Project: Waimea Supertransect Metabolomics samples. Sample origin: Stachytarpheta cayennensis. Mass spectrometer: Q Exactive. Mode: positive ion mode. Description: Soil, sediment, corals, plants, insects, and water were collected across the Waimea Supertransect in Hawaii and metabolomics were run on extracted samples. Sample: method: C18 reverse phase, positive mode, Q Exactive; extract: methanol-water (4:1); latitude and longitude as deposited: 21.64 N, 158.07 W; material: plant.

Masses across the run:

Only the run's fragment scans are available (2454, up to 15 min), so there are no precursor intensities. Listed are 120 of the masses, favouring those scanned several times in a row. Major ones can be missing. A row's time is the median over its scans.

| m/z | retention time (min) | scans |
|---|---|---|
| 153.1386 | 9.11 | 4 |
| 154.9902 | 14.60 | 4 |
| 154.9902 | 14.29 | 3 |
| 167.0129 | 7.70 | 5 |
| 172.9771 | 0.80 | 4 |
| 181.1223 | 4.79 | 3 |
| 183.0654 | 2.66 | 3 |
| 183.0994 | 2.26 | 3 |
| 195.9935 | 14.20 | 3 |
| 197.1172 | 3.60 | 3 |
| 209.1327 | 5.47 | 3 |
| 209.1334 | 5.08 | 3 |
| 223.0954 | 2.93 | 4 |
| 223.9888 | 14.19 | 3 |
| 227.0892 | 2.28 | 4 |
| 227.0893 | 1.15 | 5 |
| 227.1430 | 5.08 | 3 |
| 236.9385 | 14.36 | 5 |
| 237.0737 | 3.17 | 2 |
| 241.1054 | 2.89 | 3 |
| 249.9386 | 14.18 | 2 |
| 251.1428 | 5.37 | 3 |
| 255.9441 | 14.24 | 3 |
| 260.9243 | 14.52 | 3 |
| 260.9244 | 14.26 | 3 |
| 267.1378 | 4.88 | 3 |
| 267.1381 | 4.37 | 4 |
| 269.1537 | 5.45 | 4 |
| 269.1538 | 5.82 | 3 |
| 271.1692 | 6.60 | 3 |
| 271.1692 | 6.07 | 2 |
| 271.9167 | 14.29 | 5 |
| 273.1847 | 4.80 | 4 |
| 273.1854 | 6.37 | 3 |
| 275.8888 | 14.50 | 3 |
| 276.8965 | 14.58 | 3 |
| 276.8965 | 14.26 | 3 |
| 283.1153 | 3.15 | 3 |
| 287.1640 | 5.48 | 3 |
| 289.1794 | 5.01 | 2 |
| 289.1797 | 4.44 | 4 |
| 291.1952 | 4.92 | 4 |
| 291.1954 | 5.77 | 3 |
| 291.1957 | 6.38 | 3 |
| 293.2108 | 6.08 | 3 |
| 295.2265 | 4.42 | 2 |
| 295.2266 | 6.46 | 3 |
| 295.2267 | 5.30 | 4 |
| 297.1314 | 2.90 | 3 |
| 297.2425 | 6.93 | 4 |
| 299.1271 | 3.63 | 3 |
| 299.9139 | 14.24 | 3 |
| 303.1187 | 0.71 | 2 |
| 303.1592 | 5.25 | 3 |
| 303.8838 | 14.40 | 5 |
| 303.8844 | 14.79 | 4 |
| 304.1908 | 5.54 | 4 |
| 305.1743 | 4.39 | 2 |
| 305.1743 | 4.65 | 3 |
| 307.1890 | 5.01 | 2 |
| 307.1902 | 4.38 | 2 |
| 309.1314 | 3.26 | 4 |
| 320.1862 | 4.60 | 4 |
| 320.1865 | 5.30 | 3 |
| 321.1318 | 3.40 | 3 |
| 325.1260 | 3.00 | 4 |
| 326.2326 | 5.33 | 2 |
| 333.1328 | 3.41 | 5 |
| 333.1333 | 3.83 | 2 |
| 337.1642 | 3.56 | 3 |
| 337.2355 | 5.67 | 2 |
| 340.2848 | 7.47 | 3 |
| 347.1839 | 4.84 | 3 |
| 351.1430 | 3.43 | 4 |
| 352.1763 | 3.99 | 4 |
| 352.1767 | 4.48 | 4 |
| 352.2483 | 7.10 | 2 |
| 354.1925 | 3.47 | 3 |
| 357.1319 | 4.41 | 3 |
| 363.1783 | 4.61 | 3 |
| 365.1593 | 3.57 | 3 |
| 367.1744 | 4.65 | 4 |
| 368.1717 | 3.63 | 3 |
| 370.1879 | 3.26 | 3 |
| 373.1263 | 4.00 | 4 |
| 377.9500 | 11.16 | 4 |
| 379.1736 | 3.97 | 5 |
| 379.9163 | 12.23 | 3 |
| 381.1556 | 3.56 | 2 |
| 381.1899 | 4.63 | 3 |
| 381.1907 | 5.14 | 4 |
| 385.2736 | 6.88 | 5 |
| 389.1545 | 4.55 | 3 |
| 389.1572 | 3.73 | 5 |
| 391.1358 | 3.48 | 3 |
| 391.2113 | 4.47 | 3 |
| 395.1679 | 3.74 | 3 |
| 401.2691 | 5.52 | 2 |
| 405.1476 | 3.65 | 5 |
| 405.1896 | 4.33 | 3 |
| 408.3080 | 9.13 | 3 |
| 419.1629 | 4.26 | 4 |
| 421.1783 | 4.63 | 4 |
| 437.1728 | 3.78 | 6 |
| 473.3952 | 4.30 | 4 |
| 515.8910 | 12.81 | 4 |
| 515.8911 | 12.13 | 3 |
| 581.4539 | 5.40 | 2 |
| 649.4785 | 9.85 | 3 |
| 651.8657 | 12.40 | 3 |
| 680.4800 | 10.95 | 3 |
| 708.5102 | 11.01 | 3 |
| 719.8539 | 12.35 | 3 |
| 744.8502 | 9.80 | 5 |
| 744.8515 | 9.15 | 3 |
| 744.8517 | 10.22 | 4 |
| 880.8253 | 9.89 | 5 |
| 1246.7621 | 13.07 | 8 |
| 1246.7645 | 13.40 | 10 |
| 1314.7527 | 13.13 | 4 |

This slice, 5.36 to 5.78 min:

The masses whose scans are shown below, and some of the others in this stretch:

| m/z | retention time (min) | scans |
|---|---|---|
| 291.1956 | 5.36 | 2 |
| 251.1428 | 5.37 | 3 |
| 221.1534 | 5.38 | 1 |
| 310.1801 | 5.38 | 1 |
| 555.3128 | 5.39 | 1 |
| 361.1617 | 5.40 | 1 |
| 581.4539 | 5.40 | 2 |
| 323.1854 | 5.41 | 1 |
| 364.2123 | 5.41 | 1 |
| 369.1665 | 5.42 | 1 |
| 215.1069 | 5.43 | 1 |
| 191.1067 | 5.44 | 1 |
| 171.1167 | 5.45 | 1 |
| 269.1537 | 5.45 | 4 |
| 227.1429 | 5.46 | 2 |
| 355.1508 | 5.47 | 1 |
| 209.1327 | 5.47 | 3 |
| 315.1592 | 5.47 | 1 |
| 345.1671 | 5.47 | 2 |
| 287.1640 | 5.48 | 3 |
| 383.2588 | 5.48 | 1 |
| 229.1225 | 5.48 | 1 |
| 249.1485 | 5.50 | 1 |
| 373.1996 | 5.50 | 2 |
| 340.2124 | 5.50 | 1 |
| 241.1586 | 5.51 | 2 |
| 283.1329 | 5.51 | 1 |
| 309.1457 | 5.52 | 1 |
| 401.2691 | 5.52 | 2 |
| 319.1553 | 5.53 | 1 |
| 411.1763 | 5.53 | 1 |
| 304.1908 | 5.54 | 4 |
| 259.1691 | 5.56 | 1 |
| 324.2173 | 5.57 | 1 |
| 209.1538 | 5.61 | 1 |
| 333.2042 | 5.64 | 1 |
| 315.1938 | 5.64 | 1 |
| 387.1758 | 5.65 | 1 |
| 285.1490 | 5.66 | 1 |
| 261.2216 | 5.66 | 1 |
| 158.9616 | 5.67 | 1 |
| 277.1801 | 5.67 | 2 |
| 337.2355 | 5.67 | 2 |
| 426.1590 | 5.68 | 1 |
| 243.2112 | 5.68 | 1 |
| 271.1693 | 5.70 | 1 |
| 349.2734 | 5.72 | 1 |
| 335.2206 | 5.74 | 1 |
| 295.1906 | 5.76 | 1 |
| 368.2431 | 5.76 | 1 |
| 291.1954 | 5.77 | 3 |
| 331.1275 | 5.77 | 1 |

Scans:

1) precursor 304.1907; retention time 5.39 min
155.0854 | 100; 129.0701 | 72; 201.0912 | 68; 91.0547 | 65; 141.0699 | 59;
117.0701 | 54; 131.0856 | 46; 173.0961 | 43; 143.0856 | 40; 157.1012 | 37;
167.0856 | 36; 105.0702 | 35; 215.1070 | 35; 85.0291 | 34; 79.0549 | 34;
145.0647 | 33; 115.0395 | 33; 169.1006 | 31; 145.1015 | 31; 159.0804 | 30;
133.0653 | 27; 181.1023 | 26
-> The ion is C18H26NO3+. Estimated probability 0.99.
Fragment ions: m/z 79.0549 C6H7+; m/z 85.0291 C4H5O2+; m/z 91.0547 C7H7+; m/z 105.0702 C8H9+; m/z 115.0395 C5H7O3+; m/z 117.0701 C9H9+; m/z 129.0701 C10H9+; m/z 131.0856 C10H11+; m/z 133.0653 C9H9O+; m/z 141.0699 C11H9+; m/z 143.0856 C11H11+; m/z 145.0647 C10H9O+; m/z 145.1015 C11H13+; m/z 155.0854 C12H11+; m/z 157.1012 C12H13+; m/z 159.0804 C11H11O+; m/z 167.0856 C13H11+; m/z 169.1006 C13H13+; m/z 173.0961 C12H13O+; m/z 201.0912 C13H13O2+; m/z 215.1070 C14H15O2+ (C4H11NO lost)

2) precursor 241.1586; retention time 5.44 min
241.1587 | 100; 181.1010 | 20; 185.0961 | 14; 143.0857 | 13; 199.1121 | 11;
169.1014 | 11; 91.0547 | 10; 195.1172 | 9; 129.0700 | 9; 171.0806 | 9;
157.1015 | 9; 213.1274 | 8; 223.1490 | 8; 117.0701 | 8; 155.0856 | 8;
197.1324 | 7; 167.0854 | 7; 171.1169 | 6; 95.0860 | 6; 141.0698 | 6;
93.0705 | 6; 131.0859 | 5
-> The ion is C17H21O+. Estimated probability 0.99.
Fragment ions: m/z 91.0547 C7H7+; m/z 93.0705 C7H9+; m/z 95.0860 C7H11+; m/z 117.0701 C9H9+; m/z 129.0700 C10H9+; m/z 131.0859 C10H11+; m/z 141.0698 C11H9+; m/z 143.0857 C11H11+ (C6H10O lost); m/z 155.0856 C12H11+ (C5H10O lost); m/z 157.1015 C12H13+ (C5H8O lost); m/z 167.0854 C13H11+ (C4H10O lost); m/z 169.1014 C13H13+ (C4H8O lost); m/z 171.0806 C12H11O+ (C5H10 lost); m/z 171.1169 C13H15+ (C4H6O lost); m/z 181.1010 C14H13+ (C3H8O lost); m/z 185.0961 C13H13O+ (C4H8 lost); m/z 195.1172 C15H15+ (C2H6O lost); m/z 197.1324 C15H17+ (C2H4O lost); m/z 199.1121 C14H15O+ (C3H6 lost); m/z 213.1274 C15H17O+ (C2H4 lost); m/z 223.1490 C17H19+ (H2O lost); m/z 241.1587 C17H21O+ precursor

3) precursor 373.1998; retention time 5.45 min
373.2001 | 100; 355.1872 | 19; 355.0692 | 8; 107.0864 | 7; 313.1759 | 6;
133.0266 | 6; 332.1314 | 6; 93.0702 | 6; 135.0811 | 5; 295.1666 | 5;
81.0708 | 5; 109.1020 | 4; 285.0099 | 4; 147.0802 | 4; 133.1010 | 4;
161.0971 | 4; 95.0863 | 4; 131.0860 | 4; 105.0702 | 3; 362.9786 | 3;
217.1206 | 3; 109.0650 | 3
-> The ion is C22H29O5+. A better scan would help confirm this.

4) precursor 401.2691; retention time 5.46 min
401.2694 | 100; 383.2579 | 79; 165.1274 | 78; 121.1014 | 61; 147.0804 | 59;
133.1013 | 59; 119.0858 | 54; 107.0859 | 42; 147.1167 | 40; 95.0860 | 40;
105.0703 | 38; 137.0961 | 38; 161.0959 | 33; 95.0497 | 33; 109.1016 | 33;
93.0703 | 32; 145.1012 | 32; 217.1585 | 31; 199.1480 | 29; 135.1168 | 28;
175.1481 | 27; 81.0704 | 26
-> The ion is C25H37O4+. Estimated probability 1.00.
Fragment ions: m/z 81.0704 C6H9+; m/z 93.0703 C7H9+; m/z 95.0497 C6H7O+; m/z 95.0860 C7H11+; m/z 105.0703 C8H9+; m/z 107.0859 C8H11+; m/z 109.1016 C8H13+; m/z 119.0858 C9H11+; m/z 121.1014 C9H13+; m/z 133.1013 C10H13+; m/z 135.1168 C10H15+; m/z 137.0961 C9H13O+; m/z 145.1012 C11H13+; m/z 147.0804 C10H11O+; m/z 147.1167 C11H15+; m/z 161.0959 C11H13O+; m/z 165.1274 C11H17O+; m/z 175.1481 C13H19+; m/z 199.1480 C15H19+; m/z 217.1585 C15H21O+; m/z 383.2579 C25H35O3+ (H2O lost); m/z 401.2694 C25H37O4+ precursor

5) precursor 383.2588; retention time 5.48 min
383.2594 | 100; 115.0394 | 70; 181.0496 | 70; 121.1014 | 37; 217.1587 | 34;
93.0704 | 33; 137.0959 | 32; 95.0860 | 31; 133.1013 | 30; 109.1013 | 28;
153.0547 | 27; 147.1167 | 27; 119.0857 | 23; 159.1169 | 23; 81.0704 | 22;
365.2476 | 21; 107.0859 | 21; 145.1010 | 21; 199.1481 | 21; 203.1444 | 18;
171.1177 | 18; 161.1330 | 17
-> Ion formula probably C25H35O3+. Estimated probability 0.86.
Fragment ions: m/z 81.0704 C6H9+; m/z 93.0704 C7H9+; m/z 95.0860 C7H11+; m/z 107.0859 C8H11+; m/z 109.1013 C8H13+; m/z 115.0394 C5H7O3+; m/z 119.0857 C9H11+; m/z 121.1014 C9H13+; m/z 133.1013 C10H13+; m/z 137.0959 C9H13O+; m/z 145.1010 C11H13+; m/z 147.1167 C11H15+; m/z 153.0547 C8H9O3+; m/z 159.1169 C12H15+; m/z 161.1330 C12H17+; m/z 171.1177 C13H15+; m/z 199.1481 C15H19+; m/z 203.1444 C14H19O+; m/z 217.1587 C15H21O+; m/z 365.2476 C25H33O2+ (H2O lost); m/z 383.2594 C25H35O3+ precursor

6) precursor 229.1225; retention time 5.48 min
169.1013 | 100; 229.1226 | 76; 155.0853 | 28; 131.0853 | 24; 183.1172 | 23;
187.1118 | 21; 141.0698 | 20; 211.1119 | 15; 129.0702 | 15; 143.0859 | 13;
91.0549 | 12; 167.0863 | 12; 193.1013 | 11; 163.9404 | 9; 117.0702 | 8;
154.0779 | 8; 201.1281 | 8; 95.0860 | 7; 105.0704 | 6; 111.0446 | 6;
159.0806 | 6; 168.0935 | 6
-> The ion is C15H17O2+. Estimated probability 1.00.
Fragment ions: m/z 91.0549 C7H7+; m/z 95.0860 C7H11+; m/z 105.0704 C8H9+; m/z 111.0446 C6H7O2+; m/z 117.0702 C9H9+; m/z 129.0702 C10H9+; m/z 131.0853 C10H11+ (C5H6O2 lost); m/z 141.0698 C11H9+ (C4H8O2 lost); m/z 143.0859 C11H11+ (C4H6O2 lost); m/z 155.0853 C12H11+ (C3H6O2 lost); m/z 159.0806 C11H11O+ (C4H6O lost); m/z 167.0863 C13H11+ (C2H6O2 lost); m/z 169.1013 C13H13+ (C2H4O2 lost); m/z 183.1172 C14H15+ (CH2O2 lost); m/z 187.1118 C13H15O+ (C2H2O lost); m/z 193.1013 C15H13+ (2 H2O lost); m/z 201.1281 C14H17O+ (CO lost); m/z 211.1119 C15H15O+ (H2O lost); m/z 229.1226 C15H17O2+ precursor

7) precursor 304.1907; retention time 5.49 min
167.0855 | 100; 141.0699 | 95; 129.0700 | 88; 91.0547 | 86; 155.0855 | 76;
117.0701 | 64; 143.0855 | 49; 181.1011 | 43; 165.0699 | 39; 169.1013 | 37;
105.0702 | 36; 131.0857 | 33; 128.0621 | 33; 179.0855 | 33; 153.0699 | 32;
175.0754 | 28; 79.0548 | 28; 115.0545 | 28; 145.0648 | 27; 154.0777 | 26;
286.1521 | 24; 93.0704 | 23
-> Likely formula C18H22O3 ([M+NH4]+, ion C18H26NO3+). Estimated probability 0.98.
Fragment ions: m/z 79.0548 C6H7+; m/z 91.0547 C7H7+; m/z 93.0704 C7H9+; m/z 105.0702 C8H9+; m/z 115.0545 C9H7+; m/z 117.0701 C9H9+; m/z 128.0621 C10H8+•; m/z 129.0700 C10H9+; m/z 131.0857 C10H11+; m/z 141.0699 C11H9+; m/z 143.0855 C11H11+; m/z 145.0648 C10H9O+; m/z 153.0699 C12H9+; m/z 154.0777 C12H10+•; m/z 155.0855 C12H11+; m/z 165.0699 C13H9+; m/z 167.0855 C13H11+; m/z 169.1013 C13H13+; m/z 175.0754 C11H11O2+

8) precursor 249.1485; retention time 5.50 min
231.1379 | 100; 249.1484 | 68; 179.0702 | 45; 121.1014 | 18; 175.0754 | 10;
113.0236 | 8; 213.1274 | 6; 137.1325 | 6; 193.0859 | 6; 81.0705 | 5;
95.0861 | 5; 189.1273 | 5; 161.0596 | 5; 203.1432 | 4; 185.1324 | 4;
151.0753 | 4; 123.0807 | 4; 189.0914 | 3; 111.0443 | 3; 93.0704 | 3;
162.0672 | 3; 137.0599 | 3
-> Likely formula C15H20O3 ([M+H]+, ion C15H21O3+). Estimated probability 0.77.
Fragment ions: m/z 81.0705 C6H9+; m/z 95.0861 C7H11+; m/z 113.0236 C5H5O3+; m/z 121.1014 C9H13+; m/z 123.0807 C8H11O+; m/z 137.1325 C10H17+; m/z 151.0753 C9H11O2+ (C6H10O lost); m/z 161.0596 C10H9O2+ (C5H12O lost); m/z 175.0754 C11H11O2+ (C4H10O lost); m/z 179.0702 C10H11O3+ (C5H10 lost); m/z 185.1324 C14H17+ (CH2O2 + H2O lost); m/z 189.1273 C13H17O+ (C2H4O2 lost); m/z 193.0859 C11H13O3+ (C4H8 lost); m/z 203.1432 C14H19O+ (CH2O2 lost); m/z 213.1274 C15H17O+ (2 H2O lost); m/z 231.1379 C15H19O2+ (H2O lost); m/z 249.1484 C15H21O3+ precursor

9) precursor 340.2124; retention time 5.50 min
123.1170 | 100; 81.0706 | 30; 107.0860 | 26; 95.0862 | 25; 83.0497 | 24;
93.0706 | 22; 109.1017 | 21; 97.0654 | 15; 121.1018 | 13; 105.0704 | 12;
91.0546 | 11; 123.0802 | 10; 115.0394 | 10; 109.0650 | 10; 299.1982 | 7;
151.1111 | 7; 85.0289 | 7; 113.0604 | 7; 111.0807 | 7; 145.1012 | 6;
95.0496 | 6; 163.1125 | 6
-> Likely formula C18H26O5 ([M+NH4]+, ion C18H30NO5+). Estimated probability 0.85.
Fragment ions: m/z 81.0706 C6H9+; m/z 83.0497 C5H7O+; m/z 85.0289 C4H5O2+; m/z 91.0546 C7H7+; m/z 93.0706 C7H9+; m/z 95.0496 C6H7O+; m/z 95.0862 C7H11+; m/z 97.0654 C6H9O+; m/z 105.0704 C8H9+; m/z 107.0860 C8H11+; m/z 109.0650 C7H9O+; m/z 109.1017 C8H13+; m/z 111.0807 C7H11O+; m/z 113.0604 C6H9O2+; m/z 115.0394 C5H7O3+; m/z 121.1018 C9H13+; m/z 123.0802 C8H11O+; m/z 123.1170 C9H15+; m/z 145.1012 C11H13+; m/z 151.1111 C10H15O+; m/z 163.1125 C11H15O+

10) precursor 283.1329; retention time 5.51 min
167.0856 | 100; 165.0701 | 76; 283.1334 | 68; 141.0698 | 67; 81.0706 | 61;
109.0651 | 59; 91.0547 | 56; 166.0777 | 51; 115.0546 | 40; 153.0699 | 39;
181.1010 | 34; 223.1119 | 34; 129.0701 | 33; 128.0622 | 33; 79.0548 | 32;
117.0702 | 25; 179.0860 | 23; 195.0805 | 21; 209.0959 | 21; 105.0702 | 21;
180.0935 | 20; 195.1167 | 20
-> The ion is C18H19O3+. Estimated probability 0.99.
Fragment ions: m/z 79.0548 C6H7+; m/z 81.0706 C6H9+; m/z 91.0547 C7H7+; m/z 105.0702 C8H9+; m/z 109.0651 C7H9O+; m/z 115.0546 C9H7+; m/z 117.0702 C9H9+; m/z 128.0622 C10H8+•; m/z 129.0701 C10H9+; m/z 141.0698 C11H9+; m/z 153.0699 C12H9+; m/z 165.0701 C13H9+; m/z 166.0777 C13H10+•; m/z 167.0856 C13H11+; m/z 179.0860 C14H11+; m/z 180.0935 C14H12+•; m/z 181.1010 C14H13+; m/z 195.0805 C14H11O+ (C4H8O2 lost); m/z 195.1167 C15H15+ (C3H4O3 lost); m/z 209.0959 C15H13O+ (C3H6O2 lost); m/z 223.1119 C16H15O+ (C2H4O2 lost); m/z 283.1334 C18H19O3+ precursor

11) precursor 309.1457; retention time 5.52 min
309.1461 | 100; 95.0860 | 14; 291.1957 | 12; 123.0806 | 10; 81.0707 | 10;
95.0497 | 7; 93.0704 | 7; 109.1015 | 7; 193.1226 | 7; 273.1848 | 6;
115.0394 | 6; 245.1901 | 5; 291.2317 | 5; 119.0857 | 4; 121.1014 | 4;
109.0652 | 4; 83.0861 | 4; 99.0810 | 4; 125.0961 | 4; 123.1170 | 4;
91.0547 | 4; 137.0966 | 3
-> Comes out with scan 7, and together they fit one molecule, C18H22O3, as [M+NH4]+ there and [M+Na]+ here. The ion is then C18H22NaO3+.
Fragment ions: m/z 81.0707 C6H9+; m/z 83.0861 C6H11+; m/z 91.0547 C7H7+; m/z 93.0704 C7H9+; m/z 95.0497 C6H7O+; m/z 95.0860 C7H11+; m/z 99.0810 C6H11O+; m/z 109.0652 C7H9O+; m/z 109.1015 C8H13+; m/z 115.0394 C5H7O3+; m/z 119.0857 C9H11+; m/z 121.1014 C9H13+; m/z 123.0806 C8H11O+; m/z 123.1170 C9H15+; m/z 125.0961 C8H13O+; m/z 137.0966 C9H13O+; m/z 193.1226 C12H17O2+; m/z 309.1461 C18H22NaO3+ precursor

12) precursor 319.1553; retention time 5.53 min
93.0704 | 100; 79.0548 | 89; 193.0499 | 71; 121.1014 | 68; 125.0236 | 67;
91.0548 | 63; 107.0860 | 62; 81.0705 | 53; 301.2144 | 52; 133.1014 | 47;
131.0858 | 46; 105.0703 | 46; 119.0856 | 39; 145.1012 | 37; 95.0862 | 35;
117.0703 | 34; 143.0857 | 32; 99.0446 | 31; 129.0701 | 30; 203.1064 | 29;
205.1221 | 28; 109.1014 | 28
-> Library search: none. Tentative formulas, best first: C18H23O5+, score 0.32. Fragments with one fitting formula: 145.1012 C11H13+, 143.0857 C11H11+, 133.1014 C10H13+, 131.0858 C10H11+, 129.0701 C10H9+, 125.0236 C6H5O3+, 121.1014 C9H13+, 119.0856 C9H11+, 117.0703 C9H9+, 109.1014 C8H13+, 107.0860 C8H11+, 105.0703 C8H9+, 99.0446 C5H7O2+, 95.0862 C7H11+, 93.0704 C7H9+, 91.0548 C7H7+, 81.0705 C6H9+, 79.0548 C6H7+. Commonly read as 91.0548 (benzyl or tropylium), though other structures fit.

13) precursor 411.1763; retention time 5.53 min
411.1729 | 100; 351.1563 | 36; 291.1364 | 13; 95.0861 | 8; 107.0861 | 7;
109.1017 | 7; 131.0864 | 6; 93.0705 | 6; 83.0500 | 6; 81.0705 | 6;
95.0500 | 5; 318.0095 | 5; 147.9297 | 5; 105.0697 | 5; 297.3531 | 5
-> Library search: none. Tentative formulas, best first: C22H28NaO6+, score 0.10. Precursor loses C2H4O2 to 351.1563. Fragments with one fitting formula: 131.0864 C10H11+, 109.1017 C8H13+, 107.0861 C8H11+, 105.0697 C8H9+, 95.0861 C7H11+, 95.0500 C6H7O+, 93.0705 C7H9+, 83.0500 C5H7O+, 81.0705 C6H9+.

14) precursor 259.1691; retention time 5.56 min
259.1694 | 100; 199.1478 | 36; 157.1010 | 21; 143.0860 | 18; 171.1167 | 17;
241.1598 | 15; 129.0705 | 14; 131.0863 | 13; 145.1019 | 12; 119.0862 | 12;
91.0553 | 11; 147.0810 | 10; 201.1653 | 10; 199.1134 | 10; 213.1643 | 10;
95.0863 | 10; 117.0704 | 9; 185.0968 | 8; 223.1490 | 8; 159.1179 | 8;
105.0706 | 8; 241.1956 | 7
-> The ion is C17H23O2+. Estimated probability 1.00.
Fragment ions: m/z 91.0553 C7H7+; m/z 95.0863 C7H11+; m/z 105.0706 C8H9+; m/z 117.0704 C9H9+; m/z 119.0862 C9H11+; m/z 129.0705 C10H9+; m/z 131.0863 C10H11+; m/z 143.0860 C11H11+; m/z 145.1019 C11H13+; m/z 147.0810 C10H11O+; m/z 157.1010 C12H13+; m/z 159.1179 C12H15+; m/z 171.1167 C13H15+ (C4H8O2 lost); m/z 185.0968 C13H13O+ (C4H10O lost); m/z 199.1478 C15H19+ (C2H4O2 lost); m/z 213.1643 C16H21+ (CH2O2 lost); m/z 223.1490 C17H19+ (2 H2O lost); m/z 241.1598 C17H21O+ (H2O lost); m/z 259.1694 C17H23O2+ precursor

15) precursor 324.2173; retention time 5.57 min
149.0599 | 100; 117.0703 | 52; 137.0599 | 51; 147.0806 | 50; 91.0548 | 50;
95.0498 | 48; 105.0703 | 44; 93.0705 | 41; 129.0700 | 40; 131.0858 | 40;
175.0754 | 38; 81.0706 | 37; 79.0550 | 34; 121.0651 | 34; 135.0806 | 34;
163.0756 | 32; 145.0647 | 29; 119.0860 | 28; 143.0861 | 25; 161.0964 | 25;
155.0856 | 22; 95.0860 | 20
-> The ion is C18H30NO4+. Estimated probability 0.99.
Fragment ions: m/z 79.0550 C6H7+; m/z 81.0706 C6H9+; m/z 91.0548 C7H7+; m/z 93.0705 C7H9+; m/z 95.0498 C6H7O+; m/z 95.0860 C7H11+; m/z 105.0703 C8H9+; m/z 117.0703 C9H9+; m/z 119.0860 C9H11+; m/z 121.0651 C8H9O+; m/z 129.0700 C10H9+; m/z 131.0858 C10H11+; m/z 135.0806 C9H11O+; m/z 137.0599 C8H9O2+; m/z 143.0861 C11H11+; m/z 145.0647 C10H9O+; m/z 147.0806 C10H11O+; m/z 149.0599 C9H9O2+; m/z 155.0856 C12H11+; m/z 161.0964 C11H13O+; m/z 163.0756 C10H11O2+; m/z 175.0754 C11H11O2+

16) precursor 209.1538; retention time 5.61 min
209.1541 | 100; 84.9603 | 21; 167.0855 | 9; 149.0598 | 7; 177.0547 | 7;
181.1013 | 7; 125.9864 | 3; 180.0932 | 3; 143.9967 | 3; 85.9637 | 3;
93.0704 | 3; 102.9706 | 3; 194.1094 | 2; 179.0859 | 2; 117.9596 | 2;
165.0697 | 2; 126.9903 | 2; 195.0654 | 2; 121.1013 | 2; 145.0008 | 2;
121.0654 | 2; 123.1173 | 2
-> Ion formula probably C13H21O2+.

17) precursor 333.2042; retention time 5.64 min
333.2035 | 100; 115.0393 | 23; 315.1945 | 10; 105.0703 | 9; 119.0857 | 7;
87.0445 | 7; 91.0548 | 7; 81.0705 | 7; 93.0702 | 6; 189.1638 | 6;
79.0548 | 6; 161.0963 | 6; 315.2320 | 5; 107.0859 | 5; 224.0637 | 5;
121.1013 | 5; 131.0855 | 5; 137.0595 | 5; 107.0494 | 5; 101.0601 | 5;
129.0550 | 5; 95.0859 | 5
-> Ion formula probably C18H30NaO4+. Estimated probability 0.59.
Fragment ions: m/z 79.0548 C6H7+; m/z 81.0705 C6H9+; m/z 87.0445 C4H7O2+; m/z 91.0548 C7H7+; m/z 93.0702 C7H9+; m/z 95.0859 C7H11+; m/z 101.0601 C5H9O2+; m/z 105.0703 C8H9+; m/z 107.0494 C7H7O+; m/z 107.0859 C8H11+; m/z 115.0393 C5H7O3+; m/z 119.0857 C9H11+; m/z 121.1013 C9H13+; m/z 129.0550 C6H9O3+; m/z 131.0855 C10H11+; m/z 137.0595 C8H9O2+; m/z 161.0963 C11H13O+; m/z 189.1638 C14H21+; m/z 315.1945 C18H28NaO3+ (H2O lost); m/z 333.2035 C18H30NaO4+ precursor

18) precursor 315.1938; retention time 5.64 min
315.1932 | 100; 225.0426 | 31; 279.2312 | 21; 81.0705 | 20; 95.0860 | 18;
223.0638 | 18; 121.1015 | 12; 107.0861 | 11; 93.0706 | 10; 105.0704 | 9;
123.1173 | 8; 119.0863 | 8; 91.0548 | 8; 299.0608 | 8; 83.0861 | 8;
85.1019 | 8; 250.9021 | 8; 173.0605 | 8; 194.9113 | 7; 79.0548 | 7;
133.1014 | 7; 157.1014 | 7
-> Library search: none. No confident formula. Fragments with one fitting formula: 157.1014 C12H13+, 133.1014 C10H13+, 123.1173 C9H15+, 121.1015 C9H13+, 119.0863 C9H11+, 107.0861 C8H11+, 105.0704 C8H9+, 95.0860 C7H11+, 93.0706 C7H9+, 91.0548 C7H7+, 85.1019 C6H13+, 83.0861 C6H11+, 81.0705 C6H9+, 79.0548 C6H7+. Commonly read as 91.0548 (benzyl or tropylium), though other structures fit.

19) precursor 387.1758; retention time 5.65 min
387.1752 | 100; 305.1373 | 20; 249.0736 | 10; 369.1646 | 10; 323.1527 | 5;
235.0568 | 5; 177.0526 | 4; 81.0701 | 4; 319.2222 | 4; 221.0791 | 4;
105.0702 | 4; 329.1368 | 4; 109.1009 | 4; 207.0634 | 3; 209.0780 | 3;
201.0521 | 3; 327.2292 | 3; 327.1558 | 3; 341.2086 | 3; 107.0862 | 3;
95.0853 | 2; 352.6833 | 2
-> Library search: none. No confident formula. Precursor loses C2H4O2 to 327.1558. Fragments with one fitting formula: 109.1009 C8H13+, 107.0862 C8H11+, 105.0702 C8H9+, 95.0853 C7H11+, 81.0701 C6H9+.

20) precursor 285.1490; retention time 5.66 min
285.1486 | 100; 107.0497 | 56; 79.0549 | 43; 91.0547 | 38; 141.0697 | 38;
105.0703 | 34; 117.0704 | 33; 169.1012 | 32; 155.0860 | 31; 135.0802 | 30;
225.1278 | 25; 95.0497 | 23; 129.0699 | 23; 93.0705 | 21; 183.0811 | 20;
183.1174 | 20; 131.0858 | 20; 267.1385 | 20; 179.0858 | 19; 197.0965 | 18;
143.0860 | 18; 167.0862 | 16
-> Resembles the [M+H]+ spectrum of Trenbolone (CC12C=CC3=C4CCC(=O)C=C4CCC3C1CCC2O, m/z 271.1693); the precursor differs by +O -H2. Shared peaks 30, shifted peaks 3. Ion C18H21O3+, neutral C18H20O3. The scaffold is a hypothesis.
Fragment ions: m/z 79.0549 C6H7+; m/z 91.0547 C7H7+; m/z 93.0705 C7H9+; m/z 95.0497 C6H7O+; m/z 105.0703 C8H9+; m/z 107.0497 C7H7O+; m/z 117.0704 C9H9+; m/z 129.0699 C10H9+; m/z 131.0858 C10H11+; m/z 135.0802 C9H11O+; m/z 141.0697 C11H9+; m/z 143.0860 C11H11+; m/z 155.0860 C12H11+; m/z 167.0862 C13H11+; m/z 169.1012 C13H13+; m/z 179.0858 C14H11+; m/z 183.0811 C13H11O+; m/z 183.1174 C14H15+; m/z 197.0965 C14H13O+ (C4H8O2 lost); m/z 285.1486 C18H21O3+ precursor

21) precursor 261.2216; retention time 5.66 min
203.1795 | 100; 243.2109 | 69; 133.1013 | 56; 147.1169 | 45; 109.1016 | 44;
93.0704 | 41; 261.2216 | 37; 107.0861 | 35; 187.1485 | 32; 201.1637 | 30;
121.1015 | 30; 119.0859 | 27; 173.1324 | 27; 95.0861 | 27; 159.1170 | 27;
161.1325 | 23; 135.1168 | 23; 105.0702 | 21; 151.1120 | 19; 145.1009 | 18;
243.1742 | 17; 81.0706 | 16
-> The ion is C18H29O+. Estimated probability 1.00.
Fragment ions: m/z 81.0706 C6H9+; m/z 93.0704 C7H9+; m/z 95.0861 C7H11+; m/z 105.0702 C8H9+; m/z 107.0861 C8H11+; m/z 109.1016 C8H13+; m/z 119.0859 C9H11+; m/z 121.1015 C9H13+; m/z 133.1013 C10H13+; m/z 135.1168 C10H15+; m/z 145.1009 C11H13+; m/z 147.1169 C11H15+; m/z 151.1120 C10H15O+; m/z 159.1170 C12H15+; m/z 161.1325 C12H17+; m/z 173.1324 C13H17+ (C5H12O lost); m/z 187.1485 C14H19+ (C4H10O lost); m/z 201.1637 C15H21+ (C3H8O lost); m/z 203.1795 C15H23+ (C3H6O lost); m/z 243.2109 C18H27+ (H2O lost); m/z 261.2216 C18H29O+ precursor

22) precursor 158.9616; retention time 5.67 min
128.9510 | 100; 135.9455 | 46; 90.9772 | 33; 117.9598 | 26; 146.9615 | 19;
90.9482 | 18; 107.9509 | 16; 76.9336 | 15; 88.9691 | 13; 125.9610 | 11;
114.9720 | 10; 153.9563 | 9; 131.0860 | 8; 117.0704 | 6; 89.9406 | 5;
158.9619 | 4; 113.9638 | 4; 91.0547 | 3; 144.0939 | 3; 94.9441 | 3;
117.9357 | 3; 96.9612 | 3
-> Reads as salt cluster ion. Estimated probability 0.80.

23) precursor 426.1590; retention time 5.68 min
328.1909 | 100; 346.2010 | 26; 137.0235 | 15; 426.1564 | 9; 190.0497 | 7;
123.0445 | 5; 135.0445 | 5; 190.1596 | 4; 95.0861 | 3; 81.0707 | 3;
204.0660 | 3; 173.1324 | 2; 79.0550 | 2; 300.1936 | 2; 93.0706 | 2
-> Ion formula probably C20H28NO7S+. Estimated probability 0.51.
Fragment ions: m/z 123.0445 C7H7O2+; m/z 135.0445 C8H7O2+; m/z 137.0235 C7H5O3+; m/z 190.0497 C10H8NO3+; m/z 328.1909 C20H26NO3+ (H2O4S lost); m/z 346.2010 C20H28NO4+ (SO3 lost); m/z 426.1564 C20H28NO7S+ precursor

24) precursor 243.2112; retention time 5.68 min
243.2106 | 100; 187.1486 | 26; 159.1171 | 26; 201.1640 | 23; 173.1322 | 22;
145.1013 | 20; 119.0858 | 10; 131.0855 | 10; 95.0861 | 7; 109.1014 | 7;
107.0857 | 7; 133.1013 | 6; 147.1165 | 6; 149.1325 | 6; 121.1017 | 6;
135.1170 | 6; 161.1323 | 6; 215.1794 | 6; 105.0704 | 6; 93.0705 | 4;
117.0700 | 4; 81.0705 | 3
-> The ion is C18H27+. Estimated probability 1.00.
Fragment ions: m/z 81.0705 C6H9+; m/z 93.0705 C7H9+; m/z 95.0861 C7H11+; m/z 105.0704 C8H9+; m/z 107.0857 C8H11+; m/z 109.1014 C8H13+; m/z 117.0700 C9H9+; m/z 119.0858 C9H11+; m/z 121.1017 C9H13+; m/z 131.0855 C10H11+; m/z 133.1013 C10H13+; m/z 135.1170 C10H15+; m/z 145.1013 C11H13+ (C7H14 lost); m/z 147.1165 C11H15+ (C7H12 lost); m/z 149.1325 C11H17+ (C7H10 lost); m/z 159.1171 C12H15+ (C6H12 lost); m/z 161.1323 C12H17+ (C6H10 lost); m/z 173.1322 C13H17+ (C5H10 lost); m/z 187.1486 C14H19+ (C4H8 lost); m/z 201.1640 C15H21+ (C3H6 lost); m/z 215.1794 C16H23+ (C2H4 lost); m/z 243.2106 C18H27+ precursor
Chance of each structure: CC(=CCO)C1=CC2=C(CCCC1)CCCC2(C)C as [M+H-H2O]+ 0.06; CC1=CCC2(O)C(C)(C)C3CC1C2(C)CC3=C(C)C as [M+H-H2O]+ 0.04; C=C1C=C2CCC3CCCC2(C3C)C2C1C2(C)C as [M+H]+ 0.03; other 0.87

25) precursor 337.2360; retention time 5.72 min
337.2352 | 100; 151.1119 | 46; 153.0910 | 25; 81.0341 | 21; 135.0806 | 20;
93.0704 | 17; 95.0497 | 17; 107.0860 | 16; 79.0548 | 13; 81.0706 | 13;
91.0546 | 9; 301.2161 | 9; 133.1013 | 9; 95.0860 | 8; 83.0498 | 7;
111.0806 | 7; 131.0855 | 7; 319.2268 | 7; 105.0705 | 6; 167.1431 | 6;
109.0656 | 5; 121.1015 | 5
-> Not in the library, but it fragments like FA 18:3;O offset by +42.0106 = +C2H2O. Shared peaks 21, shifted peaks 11. Formula C20H32O4, [M+H]+. The link is tentative.
Fragment ions: m/z 79.0548 C6H7+; m/z 81.0341 C5H5O+; m/z 81.0706 C6H9+; m/z 83.0498 C5H7O+; m/z 91.0546 C7H7+; m/z 93.0704 C7H9+; m/z 95.0497 C6H7O+; m/z 95.0860 C7H11+; m/z 105.0705 C8H9+; m/z 107.0860 C8H11+; m/z 109.0656 C7H9O+; m/z 111.0806 C7H11O+; m/z 121.1015 C9H13+; m/z 131.0855 C10H11+; m/z 133.1013 C10H13+; m/z 135.0806 C9H11O+; m/z 151.1119 C10H15O+; m/z 153.0910 C9H13O2+; m/z 301.2161 C20H29O2+ (2 H2O lost); m/z 319.2268 C20H31O3+ (H2O lost); m/z 337.2352 C20H33O4+ precursor

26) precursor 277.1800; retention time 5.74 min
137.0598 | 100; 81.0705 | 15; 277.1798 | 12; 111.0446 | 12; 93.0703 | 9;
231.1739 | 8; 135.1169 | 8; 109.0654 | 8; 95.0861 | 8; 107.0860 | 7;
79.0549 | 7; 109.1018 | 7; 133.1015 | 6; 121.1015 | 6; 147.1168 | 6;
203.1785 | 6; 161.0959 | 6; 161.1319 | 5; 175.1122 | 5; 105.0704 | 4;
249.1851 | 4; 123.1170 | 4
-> The ion is C17H25O3+. Estimated probability 1.00.
Fragment ions: m/z 79.0549 C6H7+; m/z 81.0705 C6H9+; m/z 93.0703 C7H9+; m/z 95.0861 C7H11+; m/z 105.0704 C8H9+; m/z 107.0860 C8H11+; m/z 109.0654 C7H9O+; m/z 109.1018 C8H13+; m/z 111.0446 C6H7O2+; m/z 121.1015 C9H13+; m/z 133.1015 C10H13+; m/z 135.1169 C10H15+; m/z 137.0598 C8H9O2+; m/z 147.1168 C11H15+; m/z 161.0959 C11H13O+; m/z 161.1319 C12H17+; m/z 175.1122 C12H15O+; m/z 231.1739 C16H23O+ (CH2O2 lost); m/z 249.1851 C16H25O2+ (CO lost); m/z 277.1798 C17H25O3+ precursor

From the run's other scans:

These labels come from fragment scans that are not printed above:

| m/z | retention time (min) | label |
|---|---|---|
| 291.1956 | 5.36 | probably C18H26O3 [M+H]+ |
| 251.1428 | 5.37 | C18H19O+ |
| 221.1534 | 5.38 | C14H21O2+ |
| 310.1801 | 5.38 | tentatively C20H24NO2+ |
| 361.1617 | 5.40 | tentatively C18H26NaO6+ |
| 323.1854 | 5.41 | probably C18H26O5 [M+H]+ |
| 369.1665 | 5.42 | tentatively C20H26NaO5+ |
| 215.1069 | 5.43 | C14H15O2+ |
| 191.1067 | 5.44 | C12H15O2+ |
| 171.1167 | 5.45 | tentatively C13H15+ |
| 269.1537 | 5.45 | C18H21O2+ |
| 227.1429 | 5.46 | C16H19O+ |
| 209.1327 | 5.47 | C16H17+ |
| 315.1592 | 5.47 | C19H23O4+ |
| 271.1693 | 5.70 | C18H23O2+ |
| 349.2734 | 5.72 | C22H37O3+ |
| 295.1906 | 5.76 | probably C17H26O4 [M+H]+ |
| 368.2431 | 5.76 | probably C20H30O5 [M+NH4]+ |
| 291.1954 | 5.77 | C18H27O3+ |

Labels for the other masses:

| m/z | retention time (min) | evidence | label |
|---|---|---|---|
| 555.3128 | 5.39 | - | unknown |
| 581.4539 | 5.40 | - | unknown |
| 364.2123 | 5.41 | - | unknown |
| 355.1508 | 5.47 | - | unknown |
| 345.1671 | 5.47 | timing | probably [M+Na]+ of the molecule that gives 340.2124 (C18H26O5) |
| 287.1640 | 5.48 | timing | probably [M+H]+ of the molecule that gives 304.1908 (C18H22O3) |
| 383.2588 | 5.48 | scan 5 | tentatively C25H35O3+ |
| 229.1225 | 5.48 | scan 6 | C15H17O2+ |
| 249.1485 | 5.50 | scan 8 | probably C15H20O3 [M+H]+ |
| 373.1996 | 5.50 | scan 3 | probably C22H29O5+ |
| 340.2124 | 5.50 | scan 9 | probably C18H26O5 [M+NH4]+ |
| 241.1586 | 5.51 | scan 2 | C17H21O+ |
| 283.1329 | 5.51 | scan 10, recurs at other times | C18H19O3+ (perhaps background, or a peak's tail) |
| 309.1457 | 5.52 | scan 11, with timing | probably [M+Na]+ of the molecule that gives 304.1908 (C18H22O3) |
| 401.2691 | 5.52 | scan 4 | C25H37O4+ |
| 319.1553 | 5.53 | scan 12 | unknown |
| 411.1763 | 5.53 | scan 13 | unknown |
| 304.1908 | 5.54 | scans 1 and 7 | probably C18H22O3 [M+NH4]+ |
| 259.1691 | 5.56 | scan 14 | C17H23O2+ |
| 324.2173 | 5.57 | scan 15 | C18H30NO4+ |
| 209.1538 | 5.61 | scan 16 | tentatively C13H21O2+ |
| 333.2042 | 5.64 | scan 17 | tentatively C18H30NaO4+ |
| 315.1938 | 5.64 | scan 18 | unknown |
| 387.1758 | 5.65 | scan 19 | unknown |
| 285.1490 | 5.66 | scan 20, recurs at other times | probably C18H20O3 [M+H]+ (perhaps background, or a peak's tail) |
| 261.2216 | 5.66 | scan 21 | C18H29O+ |
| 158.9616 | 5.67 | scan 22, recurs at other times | probably a salt cluster ion (perhaps background, or a peak's tail) |
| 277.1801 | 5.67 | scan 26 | C17H25O3+ |
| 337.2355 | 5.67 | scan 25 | probably C20H32O4 [M+H]+ |
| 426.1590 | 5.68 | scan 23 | tentatively C20H28NO7S+ |
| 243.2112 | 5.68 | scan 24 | C18H27+ |
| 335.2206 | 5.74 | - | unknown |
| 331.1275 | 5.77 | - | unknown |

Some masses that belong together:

- At 5.50 min, 2 masses probably come from one molecule, C18H26O5: 340.2124 [M+NH4]+ and 345.1671 [M+Na]+.
- At 5.54 min, 3 masses probably come from one molecule, C18H22O3: 304.1908 [M+NH4]+, 287.1640 [M+H]+ and 309.1457 [M+Na]+.